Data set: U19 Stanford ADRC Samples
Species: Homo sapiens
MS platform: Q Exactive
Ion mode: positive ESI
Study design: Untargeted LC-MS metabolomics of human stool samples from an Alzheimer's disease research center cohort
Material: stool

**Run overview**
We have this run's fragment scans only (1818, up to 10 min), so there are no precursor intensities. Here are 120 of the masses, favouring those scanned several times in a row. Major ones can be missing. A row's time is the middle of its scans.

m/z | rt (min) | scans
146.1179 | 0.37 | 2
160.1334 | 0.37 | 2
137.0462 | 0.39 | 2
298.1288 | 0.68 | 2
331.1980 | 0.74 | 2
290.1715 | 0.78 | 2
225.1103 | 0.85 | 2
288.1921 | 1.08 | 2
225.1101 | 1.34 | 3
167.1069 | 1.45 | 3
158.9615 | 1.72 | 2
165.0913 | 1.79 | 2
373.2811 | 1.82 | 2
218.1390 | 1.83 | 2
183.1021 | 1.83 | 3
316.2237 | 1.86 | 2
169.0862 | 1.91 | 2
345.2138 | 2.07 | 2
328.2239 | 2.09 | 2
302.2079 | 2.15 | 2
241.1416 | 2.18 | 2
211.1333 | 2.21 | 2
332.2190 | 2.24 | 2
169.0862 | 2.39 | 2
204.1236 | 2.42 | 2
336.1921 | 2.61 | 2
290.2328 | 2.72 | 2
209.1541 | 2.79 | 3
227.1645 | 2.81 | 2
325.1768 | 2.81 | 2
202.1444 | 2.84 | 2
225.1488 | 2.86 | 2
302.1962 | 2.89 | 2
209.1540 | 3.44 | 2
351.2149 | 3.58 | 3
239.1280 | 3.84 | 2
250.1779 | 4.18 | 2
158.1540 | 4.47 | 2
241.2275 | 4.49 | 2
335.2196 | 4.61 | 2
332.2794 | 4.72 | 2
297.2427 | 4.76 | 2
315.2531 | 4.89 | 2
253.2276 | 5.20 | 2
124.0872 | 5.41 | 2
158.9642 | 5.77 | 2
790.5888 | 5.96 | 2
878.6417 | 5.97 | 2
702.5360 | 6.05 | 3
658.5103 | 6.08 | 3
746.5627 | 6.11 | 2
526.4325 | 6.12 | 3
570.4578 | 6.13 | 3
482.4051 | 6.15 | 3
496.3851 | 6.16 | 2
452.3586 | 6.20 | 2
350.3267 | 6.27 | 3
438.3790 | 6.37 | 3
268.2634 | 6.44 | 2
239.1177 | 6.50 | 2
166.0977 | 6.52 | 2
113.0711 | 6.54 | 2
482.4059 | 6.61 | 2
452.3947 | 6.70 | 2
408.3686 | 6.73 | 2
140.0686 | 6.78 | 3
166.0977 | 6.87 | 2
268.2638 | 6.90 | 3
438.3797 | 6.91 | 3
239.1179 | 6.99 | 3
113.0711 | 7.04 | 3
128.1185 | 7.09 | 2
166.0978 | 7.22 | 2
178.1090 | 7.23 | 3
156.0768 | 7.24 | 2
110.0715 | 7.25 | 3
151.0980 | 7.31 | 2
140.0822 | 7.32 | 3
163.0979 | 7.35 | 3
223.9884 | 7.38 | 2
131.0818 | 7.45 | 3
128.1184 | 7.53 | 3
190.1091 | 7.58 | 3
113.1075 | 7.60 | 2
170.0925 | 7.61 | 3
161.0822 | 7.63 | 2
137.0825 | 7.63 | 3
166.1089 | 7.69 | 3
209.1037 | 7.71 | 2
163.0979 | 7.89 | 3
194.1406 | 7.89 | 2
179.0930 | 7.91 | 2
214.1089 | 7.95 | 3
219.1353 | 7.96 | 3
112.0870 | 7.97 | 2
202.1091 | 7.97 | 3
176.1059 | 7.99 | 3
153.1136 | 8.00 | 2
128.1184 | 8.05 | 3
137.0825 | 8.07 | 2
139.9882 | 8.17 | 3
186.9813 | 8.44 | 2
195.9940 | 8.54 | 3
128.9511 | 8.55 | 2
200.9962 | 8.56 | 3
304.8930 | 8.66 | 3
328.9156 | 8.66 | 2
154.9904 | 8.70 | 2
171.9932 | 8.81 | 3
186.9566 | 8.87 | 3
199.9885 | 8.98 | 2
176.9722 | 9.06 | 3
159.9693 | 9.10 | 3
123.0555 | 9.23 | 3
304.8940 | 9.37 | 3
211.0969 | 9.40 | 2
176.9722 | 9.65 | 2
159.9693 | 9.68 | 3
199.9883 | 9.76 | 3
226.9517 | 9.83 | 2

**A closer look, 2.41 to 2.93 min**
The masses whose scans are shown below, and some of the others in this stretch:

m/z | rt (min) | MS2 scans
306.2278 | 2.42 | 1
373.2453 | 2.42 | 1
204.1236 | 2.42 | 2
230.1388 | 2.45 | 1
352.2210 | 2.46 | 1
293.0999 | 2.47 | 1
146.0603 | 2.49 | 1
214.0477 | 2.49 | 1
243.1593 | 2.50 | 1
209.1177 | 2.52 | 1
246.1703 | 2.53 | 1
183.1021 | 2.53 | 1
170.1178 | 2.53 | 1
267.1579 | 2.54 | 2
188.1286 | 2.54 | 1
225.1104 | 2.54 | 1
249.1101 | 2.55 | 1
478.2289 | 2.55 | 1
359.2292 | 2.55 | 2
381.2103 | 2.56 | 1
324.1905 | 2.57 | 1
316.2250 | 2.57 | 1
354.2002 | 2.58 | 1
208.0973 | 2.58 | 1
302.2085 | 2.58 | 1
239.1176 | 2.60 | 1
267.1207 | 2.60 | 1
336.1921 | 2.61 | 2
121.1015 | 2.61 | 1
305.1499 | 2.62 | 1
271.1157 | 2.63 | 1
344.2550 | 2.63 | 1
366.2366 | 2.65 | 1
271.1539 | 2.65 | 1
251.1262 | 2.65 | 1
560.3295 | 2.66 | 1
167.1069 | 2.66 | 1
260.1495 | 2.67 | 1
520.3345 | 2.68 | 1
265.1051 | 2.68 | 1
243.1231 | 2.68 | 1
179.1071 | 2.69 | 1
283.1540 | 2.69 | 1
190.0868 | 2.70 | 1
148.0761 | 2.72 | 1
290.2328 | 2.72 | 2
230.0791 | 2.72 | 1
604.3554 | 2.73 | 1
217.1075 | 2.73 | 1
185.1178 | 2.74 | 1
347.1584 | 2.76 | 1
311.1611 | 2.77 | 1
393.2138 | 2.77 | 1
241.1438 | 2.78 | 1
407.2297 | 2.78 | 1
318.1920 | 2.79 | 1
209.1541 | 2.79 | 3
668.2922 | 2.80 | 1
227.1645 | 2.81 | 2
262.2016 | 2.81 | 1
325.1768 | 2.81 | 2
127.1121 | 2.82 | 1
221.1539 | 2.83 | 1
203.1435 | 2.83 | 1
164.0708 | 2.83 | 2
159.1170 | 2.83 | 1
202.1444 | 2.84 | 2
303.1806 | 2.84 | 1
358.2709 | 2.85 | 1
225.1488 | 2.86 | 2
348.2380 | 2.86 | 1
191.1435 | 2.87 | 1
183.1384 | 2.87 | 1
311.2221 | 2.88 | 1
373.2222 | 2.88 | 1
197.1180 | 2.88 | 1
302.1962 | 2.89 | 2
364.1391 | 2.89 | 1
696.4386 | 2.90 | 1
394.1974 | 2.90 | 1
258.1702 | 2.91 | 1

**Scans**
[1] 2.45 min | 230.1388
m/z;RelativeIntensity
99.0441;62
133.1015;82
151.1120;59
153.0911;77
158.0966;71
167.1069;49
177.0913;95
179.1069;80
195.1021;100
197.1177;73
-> Composition C11H20NO4+; not identified further. Confidence 0.99.
Peaks:
m/z 99.0441 C5H7O2+
m/z 133.1015 C10H13+
m/z 151.1120 C10H15O+
m/z 153.0911 C9H13O2+
m/z 158.0966 C11H12N+
m/z 167.1069 C10H15O2+
m/z 177.0913 C11H13O2+
m/z 195.1021 C11H15O3+

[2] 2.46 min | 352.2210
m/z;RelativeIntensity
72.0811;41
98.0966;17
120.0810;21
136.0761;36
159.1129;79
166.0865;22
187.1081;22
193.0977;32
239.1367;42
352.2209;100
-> Likely formula C16H31N3O4 ([M+Na]+, ion C16H31N3NaO4+). Confidence 0.94.
Peaks:
m/z 72.0811 C4H10N+
m/z 98.0966 C6H12N+
m/z 120.0810 C8H10N+
m/z 136.0761 C8H10NO+
m/z 159.1129 C7H15N2O2+
m/z 166.0865 C9H12NO2+
m/z 187.1081 C8H15N2O3+
m/z 193.0977 C10H13N2O2+
m/z 239.1367 C10H20N2NaO3+
m/z 352.2209 C16H31N3NaO4+ (precursor)

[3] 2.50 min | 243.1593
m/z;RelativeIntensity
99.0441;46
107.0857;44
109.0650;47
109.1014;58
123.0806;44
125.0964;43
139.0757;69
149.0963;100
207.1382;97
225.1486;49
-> Precursor ion composition C13H23O4+; no structure assigned.
Peaks:
m/z 99.0441 C5H7O2+
m/z 107.0857 C8H11+
m/z 109.0650 C7H9O+
m/z 109.1014 C8H13+
m/z 123.0806 C8H11O+
m/z 125.0964 C8H13O+
m/z 139.0757 C8H11O2+
m/z 149.0963 C10H13O+
m/z 207.1382 C13H19O2+
m/z 225.1486 C13H21O3+

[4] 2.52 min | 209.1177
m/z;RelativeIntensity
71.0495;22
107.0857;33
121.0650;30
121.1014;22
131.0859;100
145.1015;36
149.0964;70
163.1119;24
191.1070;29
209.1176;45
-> Composition C12H17O3+; not identified further. Confidence 1.00.
Peaks:
m/z 71.0495 C4H7O+
m/z 107.0857 C8H11+
m/z 121.0650 C8H9O+
m/z 121.1014 C9H13+
m/z 131.0859 C10H11+
m/z 145.1015 C11H13+
m/z 149.0964 C10H13O+
m/z 163.1119 C11H15O+
m/z 191.1070 C12H15O2+
m/z 209.1176 C12H17O3+ (precursor)

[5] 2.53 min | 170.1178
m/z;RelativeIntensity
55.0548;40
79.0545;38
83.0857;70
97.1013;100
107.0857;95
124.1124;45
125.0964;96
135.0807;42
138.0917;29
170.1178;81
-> Composition C9H16NO2+; not identified further. Confidence 1.00.
Peaks:
m/z 55.0548 C4H7+
m/z 79.0545 C6H7+
m/z 83.0857 C6H11+
m/z 97.1013 C7H13+
m/z 107.0857 C8H11+
m/z 124.1124 C8H14N+
m/z 125.0964 C8H13O+
m/z 135.0807 C9H11O+
m/z 138.0917 C8H12NO+
m/z 170.1178 C9H16NO2+ (precursor)

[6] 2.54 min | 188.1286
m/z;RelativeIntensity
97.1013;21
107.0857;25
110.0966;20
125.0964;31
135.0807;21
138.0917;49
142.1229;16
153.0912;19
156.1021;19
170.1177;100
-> Likely formula C9H17NO3 ([M+H]+, ion C9H18NO3+). Confidence 0.93.
Peaks:
m/z 97.1013 C7H13+
m/z 107.0857 C8H11+
m/z 110.0966 C7H12N+
m/z 125.0964 C8H13O+
m/z 135.0807 C9H11O+
m/z 138.0917 C8H12NO+
m/z 142.1229 C8H16NO+
m/z 153.0912 C9H13O2+
m/z 156.1021 C8H14NO2+
m/z 170.1177 C9H16NO2+
Ranked candidates for C9H17NO3 [M+H]+:
9-amino-9-oxononanoic acid, NC(=O)CCCCCCCC(=O)O (0.52)
8-amino-7-oxononanoic acid, CC(N)C(=O)CCCCCC(=O)O (0.07)
8-amino-2-methyl-8-oxooctanoic acid, CC(CCCCCC(N)=O)C(=O)O (0.05)
none of these (0.36)

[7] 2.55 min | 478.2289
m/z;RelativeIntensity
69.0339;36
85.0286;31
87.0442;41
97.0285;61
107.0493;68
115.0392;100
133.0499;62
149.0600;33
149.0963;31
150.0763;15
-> Level 2: C21H32O11 | [M+NH4]+ | CC(CCc1ccc(O)cc1)OC1OC(COC2OCC(O)(CO)C2O)C(O)C(O)C1O No standard was run, so an isomer is possible.
Peaks:
m/z 69.0339 C4H5O+
m/z 85.0286 C4H5O2+
m/z 87.0442 C4H7O2+
m/z 97.0285 C5H5O2+
m/z 107.0493 C7H7O+
m/z 115.0392 C5H7O3+
m/z 133.0499 C5H9O4+
m/z 149.0600 C9H9O2+
m/z 149.0963 C10H13O+
m/z 150.0763 C5H12NO4+

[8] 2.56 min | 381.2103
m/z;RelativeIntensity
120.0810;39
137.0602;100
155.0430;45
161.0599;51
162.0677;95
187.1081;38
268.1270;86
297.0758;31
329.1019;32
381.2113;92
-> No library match. Formula: undetermined. By mass alone: 137.0602 C8H9O2+, 120.0810 C8H10N+. Often a marker: 120.0810 (phenylalanine immonium); isomers are possible.

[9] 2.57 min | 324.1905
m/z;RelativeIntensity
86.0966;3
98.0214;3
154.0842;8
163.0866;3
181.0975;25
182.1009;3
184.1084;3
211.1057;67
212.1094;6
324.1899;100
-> Best ion formula, uncertain: C14H27N3NaO4+. Confidence 0.50.
Peaks:
m/z 86.0966 C5H12N+
m/z 98.0214 C2H5NNaO2+
m/z 154.0842 C6H13NNaO2+
m/z 163.0866 C9H11N2O+
m/z 181.0975 C9H13N2O2+
m/z 184.1084 C8H14N3O2+
m/z 211.1057 C8H16N2NaO3+
m/z 324.1899 C14H27N3NaO4+ (precursor)

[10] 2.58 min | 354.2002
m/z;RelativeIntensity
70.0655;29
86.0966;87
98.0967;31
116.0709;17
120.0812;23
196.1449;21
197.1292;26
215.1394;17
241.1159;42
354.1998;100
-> Best ion formula, uncertain: C15H29N3NaO5+. This scan alone may not settle the call. Confidence 0.79.
Peaks:
m/z 70.0655 C4H8N+
m/z 86.0966 C5H12N+
m/z 98.0967 C6H12N+
m/z 116.0709 C5H10NO2+
m/z 120.0812 C8H10N+
m/z 196.1449 C10H18N3O+
m/z 197.1292 C10H17N2O2+
m/z 215.1394 C10H19N2O3+
m/z 241.1159 C9H18N2NaO4+
m/z 354.1998 C15H29N3NaO5+ (precursor)

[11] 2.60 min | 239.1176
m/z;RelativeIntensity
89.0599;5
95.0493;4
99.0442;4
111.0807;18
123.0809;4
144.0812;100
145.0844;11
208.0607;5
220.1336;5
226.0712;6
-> Best ion formula, uncertain: C15H15N2O+. The call may need more than this one scan. Confidence 0.64.
Peaks:
m/z 111.0807 C7H11O+
m/z 123.0809 C8H11O+
m/z 144.0812 C10H10N+

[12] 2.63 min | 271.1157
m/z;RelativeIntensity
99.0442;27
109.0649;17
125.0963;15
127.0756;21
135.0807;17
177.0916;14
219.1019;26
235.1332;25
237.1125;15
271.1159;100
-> Tentatively the lipid MG 8:1;O2 (C11H20O6, [M+Na]+). This ion alone may not settle the call. Confidence 0.53.
Peaks:
m/z 99.0442 C5H7O2+
m/z 109.0649 C7H9O+
m/z 125.0963 C8H13O+
m/z 127.0756 C7H11O2+
m/z 135.0807 C9H11O+
m/z 177.0916 C11H13O2+
m/z 271.1159 C11H20NaO6+ (precursor)

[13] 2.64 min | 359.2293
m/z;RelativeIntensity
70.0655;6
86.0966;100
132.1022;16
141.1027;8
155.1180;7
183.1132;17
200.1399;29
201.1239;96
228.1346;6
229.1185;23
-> Tentatively Asn-Ile-Leu, CCC(C)C(NC(=O)C(N)CC(N)=O)C(=O)NC(CC(C)C)C(=O)O or a related isomer (C16H30N4O5, [M+H]+). Confidence 0.52.
Peaks:
m/z 70.0655 C4H8N+
m/z 86.0966 C5H12N+
m/z 132.1022 C6H14NO2+
m/z 141.1027 C7H13N2O+
m/z 155.1180 C8H15N2O+
m/z 183.1132 C9H15N2O2+
m/z 200.1399 C9H18N3O2+
m/z 201.1239 C9H17N2O3+
m/z 228.1346 C10H18N3O3+
m/z 229.1185 C10H17N2O4+

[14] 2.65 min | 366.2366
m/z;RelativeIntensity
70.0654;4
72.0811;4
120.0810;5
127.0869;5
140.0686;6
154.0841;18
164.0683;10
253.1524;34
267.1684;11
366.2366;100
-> Likely formula C17H33N3O4 ([M+Na]+, ion C17H33N3NaO4+). Confidence 0.87.
Peaks:
m/z 70.0654 C4H8N+
m/z 72.0811 C4H10N+
m/z 120.0810 C8H10N+
m/z 127.0869 C6H11N2O+
m/z 140.0686 C5H11NNaO2+
m/z 154.0841 C6H13NNaO2+
m/z 164.0683 C7H11NNaO2+
m/z 253.1524 C11H22N2NaO3+
m/z 267.1684 C12H24N2NaO3+
m/z 366.2366 C17H33N3NaO4+ (precursor)

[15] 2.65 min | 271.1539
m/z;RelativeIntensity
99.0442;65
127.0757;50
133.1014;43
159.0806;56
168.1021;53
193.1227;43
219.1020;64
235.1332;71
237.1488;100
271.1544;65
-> Likely formula C14H22O5 ([M+H]+, ion C14H23O5+). Confidence 0.81.
Peaks:
m/z 99.0442 C5H7O2+
m/z 127.0757 C7H11O2+
m/z 133.1014 C10H13+
m/z 159.0806 C11H11O+
m/z 193.1227 C12H17O2+
m/z 219.1020 C13H15O3+
m/z 235.1332 C14H19O3+
m/z 271.1544 C14H23O5+ (precursor)

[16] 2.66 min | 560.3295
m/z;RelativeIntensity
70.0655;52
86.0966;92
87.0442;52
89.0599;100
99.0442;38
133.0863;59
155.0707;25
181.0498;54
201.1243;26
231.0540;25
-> Best ion formula, uncertain: C24H50NO13+. This scan alone may not settle the call. Confidence 0.75.
Peaks:
m/z 87.0442 C4H7O2+
m/z 89.0599 C4H9O2+
m/z 99.0442 C5H7O2+
m/z 133.0863 C6H13O3+
m/z 155.0707 C8H11O3+
m/z 181.0498 C9H9O4+
m/z 231.0540 C12H9NO4+•

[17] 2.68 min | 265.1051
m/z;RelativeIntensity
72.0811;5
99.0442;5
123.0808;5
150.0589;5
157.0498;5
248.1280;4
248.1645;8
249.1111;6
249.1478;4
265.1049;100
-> Best ion formula, uncertain: C12H18NaO5+. Confidence 0.59.
Peaks:
m/z 99.0442 C5H7O2+
m/z 123.0808 C8H11O+
m/z 157.0498 C7H9O4+
m/z 265.1049 C12H18NaO5+ (precursor)

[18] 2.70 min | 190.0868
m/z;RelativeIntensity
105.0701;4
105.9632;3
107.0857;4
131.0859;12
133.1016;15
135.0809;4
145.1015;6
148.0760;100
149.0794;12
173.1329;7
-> Best ion formula, uncertain: C11H12NO2+. Confidence 0.63.
Peaks:
m/z 107.0857 C8H11+
m/z 131.0859 C10H11+
m/z 135.0809 C9H11O+
m/z 148.0760 C9H10NO+

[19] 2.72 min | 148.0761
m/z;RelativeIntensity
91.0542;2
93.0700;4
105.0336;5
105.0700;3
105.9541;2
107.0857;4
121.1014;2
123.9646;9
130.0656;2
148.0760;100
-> Best ion formula, uncertain: C9H10NO+.

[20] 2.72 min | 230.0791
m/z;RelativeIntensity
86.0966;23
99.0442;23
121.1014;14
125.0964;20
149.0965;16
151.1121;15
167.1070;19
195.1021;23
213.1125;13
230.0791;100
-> Best ion formula, uncertain: C11H13NNaO3+. Confidence 0.65.
Peaks:
m/z 99.0442 C5H7O2+
m/z 121.1014 C9H13+
m/z 125.0964 C8H13O+
m/z 149.0965 C10H13O+
m/z 230.0791 C11H13NNaO3+ (precursor)

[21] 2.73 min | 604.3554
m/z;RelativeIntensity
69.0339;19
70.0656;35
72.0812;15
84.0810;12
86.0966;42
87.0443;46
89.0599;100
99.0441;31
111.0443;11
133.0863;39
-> Best ion formula, uncertain: C26H54NO14+. Confidence 0.81.
Peaks:
m/z 69.0339 C4H5O+
m/z 87.0443 C4H7O2+
m/z 89.0599 C4H9O2+
m/z 99.0441 C5H7O2+
m/z 111.0443 C6H7O2+
m/z 133.0863 C6H13O3+

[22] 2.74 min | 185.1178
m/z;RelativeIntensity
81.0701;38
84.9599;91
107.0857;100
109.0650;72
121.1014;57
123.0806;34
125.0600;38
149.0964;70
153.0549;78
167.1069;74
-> Likely formula C10H16O3 ([M+H]+, ion C10H17O3+). Confidence 0.80.
Peaks:
m/z 81.0701 C6H9+
m/z 107.0857 C8H11+
m/z 109.0650 C7H9O+
m/z 121.1014 C9H13+
m/z 123.0806 C8H11O+
m/z 125.0600 C7H9O2+
m/z 149.0964 C10H13O+
m/z 167.1069 C10H15O2+

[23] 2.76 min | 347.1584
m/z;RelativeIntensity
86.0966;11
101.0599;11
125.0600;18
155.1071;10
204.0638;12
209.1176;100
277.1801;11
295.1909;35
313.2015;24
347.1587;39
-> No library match. Formula: undetermined. By mass alone: 155.1071 C9H15O2+, 125.0600 C7H9O2+, 101.0599 C5H9O2+, 86.0966 C5H12N+.

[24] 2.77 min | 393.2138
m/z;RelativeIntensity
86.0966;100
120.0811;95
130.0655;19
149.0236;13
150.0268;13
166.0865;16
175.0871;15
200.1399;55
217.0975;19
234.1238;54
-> Tentatively Asn-Phe-Leu, CC(C)CC(NC(=O)C(Cc1ccccc1)NC(=O)C(N)CC(N)=O)C(=O)O or a related isomer (C19H28N4O5, [M+H]+). Confidence 0.52. Likely class: Polypeptides.
Peaks:
m/z 86.0966 C5H12N+
m/z 120.0811 C8H10N+
m/z 130.0655 C9H8N+
m/z 149.0236 C8H5O3+
m/z 166.0865 C9H12NO2+
m/z 175.0871 C10H11N2O+
m/z 200.1399 C9H18N3O2+
m/z 217.0975 C12H13N2O2+
m/z 234.1238 C12H16N3O2+
Ranked candidates for C19H28N4O5 [M+H]+:
Asn-Phe-Leu, CC(C)CC(NC(=O)C(Cc1ccccc1)NC(=O)C(N)CC(N)=O)C(=O)O (0.32)
Asn-Phe-Ile, CCC(C)C(NC(=O)C(Cc1ccccc1)NC(=O)C(N)CC(N)=O)C(=O)O (0.09)
none of these (0.59)

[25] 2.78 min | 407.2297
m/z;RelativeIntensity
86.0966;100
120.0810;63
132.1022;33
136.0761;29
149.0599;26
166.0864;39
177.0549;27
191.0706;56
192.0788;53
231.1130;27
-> Likely formula C20H30N4O5 ([M+H]+, ion C20H31N4O5+). Confidence 0.71.
Peaks:
m/z 86.0966 C5H12N+
m/z 120.0810 C8H10N+
m/z 132.1022 C6H14NO2+
m/z 136.0761 C8H10NO+
m/z 149.0599 C9H9O2+
m/z 166.0864 C9H12NO2+
m/z 177.0549 C10H9O3+
m/z 191.0706 C11H11O3+
m/z 192.0788 C11H12O3+•
m/z 231.1130 C13H15N2O2+
Ranked candidates for C20H30N4O5 [M+H]+:
Gln-Ile-Phe, CCC(C)C(NC(=O)C(N)CCC(N)=O)C(=O)NC(Cc1ccccc1)C(=O)O (0.07)
CCC(C)C(NC(=O)C(Cc1ccccc1)NC(=O)C(N)CCC(=O)O)C(N)=O (in silico) (0.04)
none of these (0.89)

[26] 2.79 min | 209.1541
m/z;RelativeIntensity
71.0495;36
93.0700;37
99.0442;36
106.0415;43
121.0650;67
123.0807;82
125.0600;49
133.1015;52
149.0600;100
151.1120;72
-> Likely formula C13H20O2 ([M+H]+, ion C13H21O2+). Confidence 0.82.
Peaks:
m/z 71.0495 C4H7O+
m/z 93.0700 C7H9+
m/z 99.0442 C5H7O2+
m/z 106.0415 C7H6O+•
m/z 121.0650 C8H9O+
m/z 123.0807 C8H11O+
m/z 125.0600 C7H9O2+
m/z 133.1015 C10H13+
m/z 151.1120 C10H15O+

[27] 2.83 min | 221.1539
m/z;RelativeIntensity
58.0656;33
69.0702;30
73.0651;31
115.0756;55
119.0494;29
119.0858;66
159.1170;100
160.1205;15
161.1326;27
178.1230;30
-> Likely formula C14H20O2 ([M+H]+, ion C14H21O2+). Confidence 0.88.
Peaks:
m/z 69.0702 C5H9+
m/z 73.0651 C4H9O+
m/z 115.0756 C6H11O2+
m/z 119.0494 C8H7O+
m/z 119.0858 C9H11+
m/z 159.1170 C12H15+
m/z 161.1326 C12H17+

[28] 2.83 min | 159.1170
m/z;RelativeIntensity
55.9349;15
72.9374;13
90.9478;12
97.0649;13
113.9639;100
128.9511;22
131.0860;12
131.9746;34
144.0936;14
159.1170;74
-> Composition C12H15+; not identified further. May be an in-source fragment. Much of the strong signal is not assigned to this ion.

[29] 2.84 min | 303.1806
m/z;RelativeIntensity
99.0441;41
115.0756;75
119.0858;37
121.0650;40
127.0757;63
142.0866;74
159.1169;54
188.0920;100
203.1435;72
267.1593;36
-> Likely formula C15H26O6 ([M+H]+, ion C15H27O6+). Confidence 0.85.
Peaks:
m/z 99.0441 C5H7O2+
m/z 115.0756 C6H11O2+
m/z 119.0858 C9H11+
m/z 121.0650 C8H9O+
m/z 127.0757 C7H11O2+
m/z 159.1169 C12H15+
m/z 203.1435 C14H19O+
m/z 267.1593 C15H23O4+

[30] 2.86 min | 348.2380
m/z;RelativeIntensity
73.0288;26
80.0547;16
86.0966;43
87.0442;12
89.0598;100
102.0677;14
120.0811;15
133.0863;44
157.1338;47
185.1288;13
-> Best ion formula, uncertain: C17H34NO6+. This scan alone may not settle the call. Confidence 0.78.
Peaks:
m/z 73.0288 C3H5O2+
m/z 87.0442 C4H7O2+
m/z 89.0598 C4H9O2+
m/z 133.0863 C6H13O3+

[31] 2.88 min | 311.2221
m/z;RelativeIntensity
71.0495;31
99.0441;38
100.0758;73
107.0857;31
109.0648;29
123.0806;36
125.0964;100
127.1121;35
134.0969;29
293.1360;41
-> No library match. Formula: undetermined. By mass alone: 134.0969 C9H12N+, 127.1121 C8H15O+, 125.0964 C8H13O+, 123.0806 C8H11O+, 109.0648 C7H9O+, 107.0857 C8H11+, 100.0758 C5H10NO+, 99.0441 C5H7O2+, 71.0495 C4H7O+.

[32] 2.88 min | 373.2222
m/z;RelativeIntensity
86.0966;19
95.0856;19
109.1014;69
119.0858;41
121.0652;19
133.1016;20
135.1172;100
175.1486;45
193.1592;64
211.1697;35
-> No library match. Formula: undetermined. Mass differences fit C6H10O5 to 211.1697, C6H12O6 to 193.1592. By mass alone: 135.1172 C10H15+, 133.1016 C10H13+, 121.0652 C8H9O+, 119.0858 C9H11+, 109.1014 C8H13+, 95.0856 C7H11+, 86.0966 C5H12N+. Often a marker: 86.0966 (leucine or isoleucine immonium); isomers are possible.

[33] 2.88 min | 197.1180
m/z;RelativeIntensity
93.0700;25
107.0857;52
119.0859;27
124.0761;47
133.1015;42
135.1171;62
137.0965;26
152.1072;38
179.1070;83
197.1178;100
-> Likely Loliolide, CC1(C)CC(O)CC2(C)OC(=O)C=C12 or a close isomer (C11H16O3, [M+H]+). Confidence 0.74.
Peaks:
m/z 93.0700 C7H9+
m/z 107.0857 C8H11+
m/z 119.0859 C9H11+
m/z 133.1015 C10H13+
m/z 135.1171 C10H15+
m/z 137.0965 C9H13O+
m/z 179.1070 C11H15O2+
m/z 197.1178 C11H17O3+ (precursor)
Ranked candidates for C11H16O3 [M+H]+:
Loliolide, CC1(C)CC(O)CC2(C)OC(=O)C=C12 (0.48)
CCC=CC1=C(CC(C)O)C(=O)OC1 (in silico) (0.05)
CC(C)(O)C1C2CC3OC(=O)C1C3C2 (0.04)
none of these (0.43)

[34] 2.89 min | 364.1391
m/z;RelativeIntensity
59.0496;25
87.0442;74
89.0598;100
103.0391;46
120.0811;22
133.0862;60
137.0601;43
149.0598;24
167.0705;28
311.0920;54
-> Best ion formula, uncertain: C18H22NO7+. Confidence 0.80.
Peaks:
m/z 59.0496 C3H7O+
m/z 87.0442 C4H7O2+
m/z 89.0598 C4H9O2+
m/z 103.0391 C4H7O3+
m/z 120.0811 C8H10N+
m/z 133.0862 C6H13O3+
m/z 137.0601 C8H9O2+
m/z 149.0598 C9H9O2+
m/z 167.0705 C9H11O3+
m/z 311.0920 C18H15O5+

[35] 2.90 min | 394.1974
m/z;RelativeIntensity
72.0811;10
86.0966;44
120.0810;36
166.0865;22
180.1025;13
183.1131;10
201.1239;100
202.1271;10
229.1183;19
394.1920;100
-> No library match. Tentative formulas, best first: C19H28N3O6+ 0.56. Top candidate: [M+H]+ of C19H27N3O6. If C19H28N3O6+: fragments: 229.1183 C10H17N2O4+, 201.1239 C9H17N2O3+, 183.1131 C9H15N2O2+, 180.1025 C10H14NO2+, 166.0865 C9H12NO2+, 120.0810 C8H10N+, 86.0966 C5H12N+, 72.0811 C4H10N+.

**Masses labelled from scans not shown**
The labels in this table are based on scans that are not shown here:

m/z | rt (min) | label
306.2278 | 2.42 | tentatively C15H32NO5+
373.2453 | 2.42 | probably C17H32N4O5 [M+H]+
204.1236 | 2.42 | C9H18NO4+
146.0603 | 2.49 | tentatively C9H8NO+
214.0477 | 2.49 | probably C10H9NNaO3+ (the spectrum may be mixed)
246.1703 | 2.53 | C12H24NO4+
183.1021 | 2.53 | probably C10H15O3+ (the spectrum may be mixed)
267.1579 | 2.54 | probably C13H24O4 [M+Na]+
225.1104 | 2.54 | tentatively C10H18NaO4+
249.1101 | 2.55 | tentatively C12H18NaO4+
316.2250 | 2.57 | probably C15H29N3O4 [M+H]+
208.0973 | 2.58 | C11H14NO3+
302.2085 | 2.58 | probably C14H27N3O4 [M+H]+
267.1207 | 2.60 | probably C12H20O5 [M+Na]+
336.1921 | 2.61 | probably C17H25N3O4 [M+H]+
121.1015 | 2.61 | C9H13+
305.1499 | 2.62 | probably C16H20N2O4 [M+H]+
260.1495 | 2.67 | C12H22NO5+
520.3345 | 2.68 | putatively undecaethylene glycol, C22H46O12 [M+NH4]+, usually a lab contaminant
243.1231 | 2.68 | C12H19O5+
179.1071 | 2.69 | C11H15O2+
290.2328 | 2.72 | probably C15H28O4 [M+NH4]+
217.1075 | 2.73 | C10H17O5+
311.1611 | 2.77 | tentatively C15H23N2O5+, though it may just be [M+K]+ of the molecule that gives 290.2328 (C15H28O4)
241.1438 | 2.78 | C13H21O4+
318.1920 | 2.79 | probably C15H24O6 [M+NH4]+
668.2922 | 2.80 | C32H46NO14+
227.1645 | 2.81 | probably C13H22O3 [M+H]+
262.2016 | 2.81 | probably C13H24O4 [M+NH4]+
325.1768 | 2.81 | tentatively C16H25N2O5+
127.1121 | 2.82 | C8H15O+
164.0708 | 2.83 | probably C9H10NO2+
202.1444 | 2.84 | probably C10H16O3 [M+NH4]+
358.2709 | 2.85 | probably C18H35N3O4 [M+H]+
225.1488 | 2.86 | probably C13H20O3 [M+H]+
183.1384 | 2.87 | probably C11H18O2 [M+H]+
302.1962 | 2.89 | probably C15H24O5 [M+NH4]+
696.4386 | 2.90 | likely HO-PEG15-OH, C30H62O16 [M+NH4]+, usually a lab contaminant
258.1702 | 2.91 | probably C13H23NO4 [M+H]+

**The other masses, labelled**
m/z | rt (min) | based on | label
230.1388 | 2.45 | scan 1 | C11H20NO4+
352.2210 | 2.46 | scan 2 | probably C16H31N3O4 [M+Na]+
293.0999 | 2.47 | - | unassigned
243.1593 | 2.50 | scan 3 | C13H23O4+
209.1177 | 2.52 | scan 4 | C12H17O3+
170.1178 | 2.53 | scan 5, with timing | probably [M+H-H2O]+ of the molecule that gives 188.1286 (C9H17NO3)
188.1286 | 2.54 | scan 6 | probably C9H17NO3 [M+H]+
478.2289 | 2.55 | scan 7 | putatively CC(CCc1ccc(O)cc1)OC1OC(COC2OCC(O)(CO)C2O)C(O)C(O)C1O or an isomer, C21H32O11 [M+NH4]+
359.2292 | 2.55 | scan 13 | tentatively Asn-Ile-Leu or an isomer, C16H30N4O5 [M+H]+
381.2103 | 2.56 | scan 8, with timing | probably [M+Na]+ of the molecule that gives 359.2292 (tentatively Asn-Ile-Leu or an isomer)
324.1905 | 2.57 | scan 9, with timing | probably [M+Na]+ of the molecule that gives 302.2085 (C14H27N3O4)
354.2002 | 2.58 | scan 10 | tentatively C15H29N3NaO5+
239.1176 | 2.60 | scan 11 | tentatively C15H15N2O+
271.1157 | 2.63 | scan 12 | tentatively MG 8:1;O2, C11H20O6 [M+Na]+
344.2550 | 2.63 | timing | probably [M+H]+ of the molecule that gives 366.2366 (C17H33N3O4)
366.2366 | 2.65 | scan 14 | probably C17H33N3O4 [M+Na]+
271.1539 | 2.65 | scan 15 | probably C14H22O5 [M+H]+
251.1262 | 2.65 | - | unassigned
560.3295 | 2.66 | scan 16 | tentatively C24H50NO13+
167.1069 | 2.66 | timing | probably [M+H-H2O]+ of the molecule that gives 185.1178 (C10H16O3)
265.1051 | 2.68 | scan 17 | tentatively C12H18NaO5+
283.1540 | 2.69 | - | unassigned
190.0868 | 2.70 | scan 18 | tentatively C11H12NO2+
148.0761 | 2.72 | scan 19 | tentatively C9H10NO+
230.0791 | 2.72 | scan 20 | tentatively C11H13NNaO3+
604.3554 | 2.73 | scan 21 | tentatively C26H54NO14+
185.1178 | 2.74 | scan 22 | probably C10H16O3 [M+H]+
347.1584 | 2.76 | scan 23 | unassigned
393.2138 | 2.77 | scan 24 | tentatively Asn-Phe-Leu or an isomer, C19H28N4O5 [M+H]+
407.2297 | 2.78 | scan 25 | probably C20H30N4O5 [M+H]+
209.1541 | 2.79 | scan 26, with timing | probably [M+H-H2O]+ of the molecule that gives 227.1645 (C13H22O3)
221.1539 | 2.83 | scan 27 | probably C14H20O2 [M+H]+
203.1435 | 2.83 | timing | probably [M+H-H2O]+ of the molecule that gives 221.1539 (C14H20O2)
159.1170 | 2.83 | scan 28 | probably C12H15+ (the spectrum may be mixed)
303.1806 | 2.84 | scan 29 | probably C15H26O6 [M+H]+
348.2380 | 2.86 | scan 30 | tentatively C17H34NO6+
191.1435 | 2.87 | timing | probably [M+H-2H2O]+ of the molecule that gives 227.1645 (C13H22O3)
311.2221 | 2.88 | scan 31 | unassigned
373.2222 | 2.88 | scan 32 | unassigned
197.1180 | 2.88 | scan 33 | likely Loliolide or an isomer, C11H16O3 [M+H]+
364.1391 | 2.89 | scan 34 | tentatively C18H22NO7+
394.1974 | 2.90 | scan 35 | unassigned

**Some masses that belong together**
- At 2.54 min, 2 masses probably come from one molecule, C9H17NO3: 188.1286 [M+H]+ and 170.1178 [M+H-H2O]+.
- At 2.55 min, 2 masses probably come from one molecule, tentatively Asn-Ile-Leu or an isomer (C16H30N4O5): 359.2292 [M+H]+ and 381.2103 [M+Na]+.
- At 2.58 min, 2 masses probably come from one molecule, C14H27N3O4: 302.2085 [M+H]+ and 324.1905 [M+Na]+.
- At 2.65 min, 2 masses probably come from one molecule, C17H33N3O4: 366.2366 [M+Na]+ and 344.2550 [M+H]+.
- At 2.74 min, 2 masses probably come from one molecule, C10H16O3: 185.1178 [M+H]+ and 167.1069 [M+H-H2O]+.
- At 2.81 min, 3 masses probably come from one molecule, C13H22O3: 227.1645 [M+H]+, 209.1541 [M+H-H2O]+ and 191.1435 [M+H-2H2O]+.
- At 2.83 min, 2 masses probably come from one molecule, C14H20O2: 221.1539 [M+H]+ and 203.1435 [M+H-H2O]+.